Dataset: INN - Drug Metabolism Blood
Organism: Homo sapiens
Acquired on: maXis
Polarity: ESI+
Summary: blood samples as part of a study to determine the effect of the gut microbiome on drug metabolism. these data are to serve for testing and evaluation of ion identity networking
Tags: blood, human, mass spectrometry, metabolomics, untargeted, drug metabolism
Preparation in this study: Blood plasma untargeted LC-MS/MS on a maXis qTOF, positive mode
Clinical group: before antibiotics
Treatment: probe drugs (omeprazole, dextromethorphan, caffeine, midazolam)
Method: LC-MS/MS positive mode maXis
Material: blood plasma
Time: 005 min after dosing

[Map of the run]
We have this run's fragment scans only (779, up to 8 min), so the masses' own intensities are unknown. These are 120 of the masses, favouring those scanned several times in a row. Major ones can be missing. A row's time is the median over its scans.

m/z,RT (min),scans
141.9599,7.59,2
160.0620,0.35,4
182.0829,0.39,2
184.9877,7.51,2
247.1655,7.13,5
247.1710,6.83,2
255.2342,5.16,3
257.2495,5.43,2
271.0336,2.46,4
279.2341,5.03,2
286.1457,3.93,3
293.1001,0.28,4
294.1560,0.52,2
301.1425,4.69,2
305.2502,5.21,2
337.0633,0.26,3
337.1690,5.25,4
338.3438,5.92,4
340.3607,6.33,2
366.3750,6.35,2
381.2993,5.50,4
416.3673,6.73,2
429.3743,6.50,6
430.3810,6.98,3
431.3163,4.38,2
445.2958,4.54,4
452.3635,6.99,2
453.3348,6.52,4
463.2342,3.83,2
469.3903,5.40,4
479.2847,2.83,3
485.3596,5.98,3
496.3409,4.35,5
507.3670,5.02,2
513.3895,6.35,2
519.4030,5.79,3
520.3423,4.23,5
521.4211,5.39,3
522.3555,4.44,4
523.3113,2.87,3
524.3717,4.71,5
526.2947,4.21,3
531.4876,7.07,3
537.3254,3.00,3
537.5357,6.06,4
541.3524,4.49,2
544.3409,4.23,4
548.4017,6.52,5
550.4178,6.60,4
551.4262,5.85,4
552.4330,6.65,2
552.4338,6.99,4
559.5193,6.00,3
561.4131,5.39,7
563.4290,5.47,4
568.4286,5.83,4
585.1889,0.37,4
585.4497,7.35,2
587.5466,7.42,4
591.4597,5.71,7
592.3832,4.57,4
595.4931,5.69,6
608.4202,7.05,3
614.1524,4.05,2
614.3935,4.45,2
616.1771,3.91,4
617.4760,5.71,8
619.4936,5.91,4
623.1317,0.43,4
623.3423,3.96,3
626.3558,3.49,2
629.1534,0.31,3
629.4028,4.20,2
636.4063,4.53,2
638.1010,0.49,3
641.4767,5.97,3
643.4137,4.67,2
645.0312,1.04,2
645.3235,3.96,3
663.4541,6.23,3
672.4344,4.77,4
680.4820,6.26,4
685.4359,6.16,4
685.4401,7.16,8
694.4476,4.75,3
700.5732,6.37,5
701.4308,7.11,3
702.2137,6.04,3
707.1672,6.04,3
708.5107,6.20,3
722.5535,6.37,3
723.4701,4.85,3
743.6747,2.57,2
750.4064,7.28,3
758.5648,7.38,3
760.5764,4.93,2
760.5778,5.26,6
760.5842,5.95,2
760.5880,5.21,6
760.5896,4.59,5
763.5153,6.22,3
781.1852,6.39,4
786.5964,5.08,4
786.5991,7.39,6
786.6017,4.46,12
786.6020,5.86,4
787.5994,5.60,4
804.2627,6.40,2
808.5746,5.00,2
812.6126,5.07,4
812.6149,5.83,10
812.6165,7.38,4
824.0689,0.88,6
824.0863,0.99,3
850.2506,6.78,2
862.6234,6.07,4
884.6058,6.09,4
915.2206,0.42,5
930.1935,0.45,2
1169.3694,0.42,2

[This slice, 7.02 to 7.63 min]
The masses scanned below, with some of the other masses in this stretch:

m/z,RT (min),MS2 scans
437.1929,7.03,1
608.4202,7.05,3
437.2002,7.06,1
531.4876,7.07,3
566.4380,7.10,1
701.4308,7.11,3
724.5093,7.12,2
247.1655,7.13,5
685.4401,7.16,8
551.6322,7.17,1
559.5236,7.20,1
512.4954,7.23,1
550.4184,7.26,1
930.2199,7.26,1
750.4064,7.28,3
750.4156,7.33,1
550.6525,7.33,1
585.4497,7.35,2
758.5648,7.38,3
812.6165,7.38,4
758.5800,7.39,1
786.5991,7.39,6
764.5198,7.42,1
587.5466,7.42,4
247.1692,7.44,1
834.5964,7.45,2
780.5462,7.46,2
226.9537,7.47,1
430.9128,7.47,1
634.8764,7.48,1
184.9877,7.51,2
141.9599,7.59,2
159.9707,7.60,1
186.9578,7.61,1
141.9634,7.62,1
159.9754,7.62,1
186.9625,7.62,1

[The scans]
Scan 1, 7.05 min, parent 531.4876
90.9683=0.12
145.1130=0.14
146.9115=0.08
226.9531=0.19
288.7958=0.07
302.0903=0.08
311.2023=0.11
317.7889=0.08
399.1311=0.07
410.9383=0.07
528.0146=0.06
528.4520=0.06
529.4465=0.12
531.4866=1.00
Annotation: Composition C32H64N2NaO2+; not identified further. This ion alone may not settle the call.

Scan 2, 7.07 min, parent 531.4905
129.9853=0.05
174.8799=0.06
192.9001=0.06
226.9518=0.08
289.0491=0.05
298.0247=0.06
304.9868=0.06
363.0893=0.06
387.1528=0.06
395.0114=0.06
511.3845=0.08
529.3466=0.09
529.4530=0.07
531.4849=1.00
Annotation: Composition C32H64N2NaO2+; not identified further. This ion alone may not settle the call.

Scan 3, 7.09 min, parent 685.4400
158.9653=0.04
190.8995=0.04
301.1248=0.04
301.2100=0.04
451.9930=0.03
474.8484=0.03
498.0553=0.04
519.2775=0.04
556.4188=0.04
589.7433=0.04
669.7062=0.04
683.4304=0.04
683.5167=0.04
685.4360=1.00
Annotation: Likely siloxane background ion. This scan alone may not settle the call.

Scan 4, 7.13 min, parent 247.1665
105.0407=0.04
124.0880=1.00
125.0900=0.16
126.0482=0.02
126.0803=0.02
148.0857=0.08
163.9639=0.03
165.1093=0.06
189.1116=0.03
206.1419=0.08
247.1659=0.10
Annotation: Composition C12H19N6+; not identified further. This scan alone may not settle the call.
Peaks:
m/z 124.0880 C6H10N3+
m/z 148.0857 C8H10N3+ loss of C4H9N3
m/z 206.1419 C10H16N5+ loss of C2H3N
m/z 247.1659 C12H19N6+ precursor

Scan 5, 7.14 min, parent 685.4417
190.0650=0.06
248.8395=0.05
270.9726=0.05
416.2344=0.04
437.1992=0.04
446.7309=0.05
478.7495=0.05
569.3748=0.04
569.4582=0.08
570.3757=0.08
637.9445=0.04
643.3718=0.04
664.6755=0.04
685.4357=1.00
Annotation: Likely siloxane background ion. This scan alone may not settle the call.

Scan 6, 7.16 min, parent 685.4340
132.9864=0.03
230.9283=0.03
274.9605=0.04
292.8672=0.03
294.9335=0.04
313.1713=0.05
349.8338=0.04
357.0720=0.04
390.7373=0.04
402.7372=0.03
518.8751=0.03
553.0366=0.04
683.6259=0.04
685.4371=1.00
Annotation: Likely siloxane background ion. This scan alone may not settle the call.

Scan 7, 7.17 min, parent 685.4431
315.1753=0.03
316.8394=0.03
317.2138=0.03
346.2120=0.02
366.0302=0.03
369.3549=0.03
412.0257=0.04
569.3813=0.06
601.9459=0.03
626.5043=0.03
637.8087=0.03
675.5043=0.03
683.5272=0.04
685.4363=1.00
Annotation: Likely siloxane background ion. This scan alone may not settle the call.

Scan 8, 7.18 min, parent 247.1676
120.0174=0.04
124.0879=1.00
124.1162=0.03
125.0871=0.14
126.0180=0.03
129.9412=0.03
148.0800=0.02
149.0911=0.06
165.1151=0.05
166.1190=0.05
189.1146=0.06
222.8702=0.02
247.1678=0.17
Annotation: Best ion formula, uncertain: C12H19N6+.
Peaks:
m/z 124.0879 C6H10N3+
m/z 165.1151 C8H13N4+ loss of C4H6N2
m/z 189.1146 C10H13N4+ loss of C2H6N2
m/z 247.1678 C12H19N6+ precursor

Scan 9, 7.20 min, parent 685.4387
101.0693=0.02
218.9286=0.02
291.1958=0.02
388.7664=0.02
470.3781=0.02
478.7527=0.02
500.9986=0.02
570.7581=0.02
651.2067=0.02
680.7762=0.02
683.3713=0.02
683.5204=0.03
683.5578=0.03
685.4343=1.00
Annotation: Likely siloxane background ion. This scan alone may not settle the call.

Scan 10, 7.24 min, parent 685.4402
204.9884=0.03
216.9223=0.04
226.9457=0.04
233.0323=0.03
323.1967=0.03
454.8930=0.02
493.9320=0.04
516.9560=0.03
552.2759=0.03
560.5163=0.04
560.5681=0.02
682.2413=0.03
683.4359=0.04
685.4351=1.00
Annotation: Likely siloxane background ion. This scan alone may not settle the call.

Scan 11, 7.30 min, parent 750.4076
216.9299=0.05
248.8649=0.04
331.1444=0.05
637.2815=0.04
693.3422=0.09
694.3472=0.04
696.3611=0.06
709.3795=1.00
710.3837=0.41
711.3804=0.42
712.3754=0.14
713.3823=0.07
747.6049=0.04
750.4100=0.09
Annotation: Candidate ion formulas, none certain: C39H60NO13+ 0.11. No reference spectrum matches.

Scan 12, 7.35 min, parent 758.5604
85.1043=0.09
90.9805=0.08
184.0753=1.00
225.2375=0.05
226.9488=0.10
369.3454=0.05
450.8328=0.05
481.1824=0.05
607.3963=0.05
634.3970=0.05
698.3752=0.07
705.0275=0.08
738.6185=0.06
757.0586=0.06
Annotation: C42H81NO8P+; most likely C42H80NO8P as [M+H]+. No structure assigned. This scan alone may not settle the call.

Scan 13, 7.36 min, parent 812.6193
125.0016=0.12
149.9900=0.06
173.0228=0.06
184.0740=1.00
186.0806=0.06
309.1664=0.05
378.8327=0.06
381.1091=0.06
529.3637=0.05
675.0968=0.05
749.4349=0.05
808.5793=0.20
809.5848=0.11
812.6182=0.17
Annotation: C46H87NO8P+; most likely C46H86NO8P as [M+H]+. No structure assigned. Likely class: Glycerophospholipids.
Peaks:
m/z 125.0016 C2H6O4P+
m/z 529.3637 C29H54O6P+
m/z 812.6182 C46H87NO8P+ precursor

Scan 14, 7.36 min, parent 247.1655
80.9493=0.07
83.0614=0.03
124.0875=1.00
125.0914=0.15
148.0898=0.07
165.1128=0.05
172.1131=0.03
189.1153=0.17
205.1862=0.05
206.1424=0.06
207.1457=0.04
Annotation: Best ion formula, uncertain: C12H19N6+. This scan alone may not settle the call.
Peaks:
m/z 124.0875 C6H10N3+
m/z 165.1128 C8H13N4+ loss of C4H6N2
m/z 189.1153 C10H13N4+ loss of C2H6N2
m/z 206.1424 C10H16N5+ loss of C2H3N

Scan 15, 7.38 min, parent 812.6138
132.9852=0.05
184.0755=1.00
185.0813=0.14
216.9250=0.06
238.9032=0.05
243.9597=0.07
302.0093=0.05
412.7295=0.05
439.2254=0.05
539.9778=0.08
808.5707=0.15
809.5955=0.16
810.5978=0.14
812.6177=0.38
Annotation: Likely the lipid PC 38:3 (C46H86NO8P, [M+H]+).

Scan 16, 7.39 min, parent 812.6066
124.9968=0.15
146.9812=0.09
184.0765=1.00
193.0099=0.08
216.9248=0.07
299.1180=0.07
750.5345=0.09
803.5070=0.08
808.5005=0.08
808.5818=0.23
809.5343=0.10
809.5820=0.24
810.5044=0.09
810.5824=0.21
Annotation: C46H87NO8P+; most likely C46H86NO8P as [M+H]+. No structure assigned. Likely class: Glycerophospholipids. This scan alone may not settle the call.
Peaks:
m/z 184.0765 C12H10NO+
m/z 193.0099 C2H10O8P+
m/z 750.5345 C43H77NO7P+

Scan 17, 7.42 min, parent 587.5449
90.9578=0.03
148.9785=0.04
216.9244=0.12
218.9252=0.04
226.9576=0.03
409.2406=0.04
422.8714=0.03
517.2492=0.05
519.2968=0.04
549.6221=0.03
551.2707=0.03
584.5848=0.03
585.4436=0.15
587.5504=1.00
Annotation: Composition C36H72N2NaO2+; not identified further. This ion alone may not settle the call.

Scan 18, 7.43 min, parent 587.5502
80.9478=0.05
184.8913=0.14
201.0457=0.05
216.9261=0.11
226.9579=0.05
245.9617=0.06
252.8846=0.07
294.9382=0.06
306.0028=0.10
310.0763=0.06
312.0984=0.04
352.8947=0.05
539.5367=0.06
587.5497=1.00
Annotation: Best ion formula, uncertain: C36H72N2NaO2+. This ion alone may not settle the call.

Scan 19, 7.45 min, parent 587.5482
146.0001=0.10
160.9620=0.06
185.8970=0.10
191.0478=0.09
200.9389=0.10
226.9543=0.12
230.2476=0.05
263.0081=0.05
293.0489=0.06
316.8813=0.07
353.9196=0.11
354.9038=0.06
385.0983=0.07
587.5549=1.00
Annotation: Best ion formula, uncertain: C36H72N2NaO2+. This ion alone may not settle the call.

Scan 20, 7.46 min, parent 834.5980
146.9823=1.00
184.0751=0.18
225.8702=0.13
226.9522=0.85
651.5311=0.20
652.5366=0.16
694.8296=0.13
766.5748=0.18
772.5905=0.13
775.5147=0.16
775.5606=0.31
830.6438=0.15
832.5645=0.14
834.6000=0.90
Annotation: Appears at about the same time as scan 15, and together they fit one molecule, C46H86NO8P, as [M+H]+ there and [M+Na]+ here. Tentatively the lipid PC O-38:4;O (C46H86NO8P, [M+Na]+).

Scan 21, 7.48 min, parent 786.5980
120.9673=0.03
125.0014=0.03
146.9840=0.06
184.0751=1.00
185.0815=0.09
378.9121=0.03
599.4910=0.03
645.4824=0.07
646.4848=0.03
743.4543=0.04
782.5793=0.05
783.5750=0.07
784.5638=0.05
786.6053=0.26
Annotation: Best ion formula, uncertain: C44H85NO8P+. Likely class: Glycerophospholipids.
Peaks:
m/z 146.9840 C4H4O4P+
m/z 185.0815 C9H13O4+
m/z 645.4824 C36H70O7P+
m/z 786.6053 C44H85NO8P+ precursor

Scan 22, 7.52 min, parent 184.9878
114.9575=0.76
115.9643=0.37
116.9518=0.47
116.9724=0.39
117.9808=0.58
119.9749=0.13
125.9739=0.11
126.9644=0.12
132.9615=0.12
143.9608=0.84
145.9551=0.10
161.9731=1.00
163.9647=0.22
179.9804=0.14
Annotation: Likely inorganic or metal-containing ion.

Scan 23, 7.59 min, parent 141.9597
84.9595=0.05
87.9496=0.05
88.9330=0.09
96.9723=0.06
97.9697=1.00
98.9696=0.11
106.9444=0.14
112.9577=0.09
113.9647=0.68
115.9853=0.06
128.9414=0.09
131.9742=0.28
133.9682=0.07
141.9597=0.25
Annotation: Likely inorganic or metal-containing ion.

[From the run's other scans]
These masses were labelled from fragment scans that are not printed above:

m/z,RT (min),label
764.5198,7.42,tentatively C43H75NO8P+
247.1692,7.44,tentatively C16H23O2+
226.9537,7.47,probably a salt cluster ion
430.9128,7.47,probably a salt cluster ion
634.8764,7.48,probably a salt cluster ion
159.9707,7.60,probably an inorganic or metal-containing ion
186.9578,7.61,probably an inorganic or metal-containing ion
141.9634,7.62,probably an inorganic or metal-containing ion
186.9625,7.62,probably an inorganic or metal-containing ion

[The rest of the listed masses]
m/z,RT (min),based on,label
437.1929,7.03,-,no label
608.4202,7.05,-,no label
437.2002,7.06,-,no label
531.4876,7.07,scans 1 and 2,probably C32H64N2NaO2+
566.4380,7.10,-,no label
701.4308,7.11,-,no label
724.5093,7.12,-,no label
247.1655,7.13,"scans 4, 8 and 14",probably C12H19N6+
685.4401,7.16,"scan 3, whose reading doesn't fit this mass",no label
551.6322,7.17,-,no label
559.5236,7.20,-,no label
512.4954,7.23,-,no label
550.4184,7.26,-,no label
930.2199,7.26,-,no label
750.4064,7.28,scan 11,no label
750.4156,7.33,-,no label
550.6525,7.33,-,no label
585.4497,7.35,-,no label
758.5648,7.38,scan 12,probably C42H80NO8P [M+H]+
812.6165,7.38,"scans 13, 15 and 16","likely PC 38:3, C46H86NO8P [M+H]+"
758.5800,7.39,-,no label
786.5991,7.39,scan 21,tentatively C44H85NO8P+
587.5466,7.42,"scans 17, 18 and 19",probably C36H72N2NaO2+
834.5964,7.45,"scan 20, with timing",probably [M+Na]+ of the molecule that gives 812.6165 (likely PC 38:3)
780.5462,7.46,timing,probably [M+Na]+ of the molecule that gives 758.5648 (C42H80NO8P)
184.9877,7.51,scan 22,probably an inorganic or metal-containing ion
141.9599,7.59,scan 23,probably an inorganic or metal-containing ion
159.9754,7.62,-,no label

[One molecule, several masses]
- At 7.38 min, 2 masses probably come from one molecule, C42H80NO8P: 758.5648 [M+H]+ and 780.5462 [M+Na]+.
- At 7.38 min, 2 masses probably come from one molecule, likely PC 38:3 (C46H86NO8P): 812.6165 [M+H]+ and 834.5964 [M+Na]+.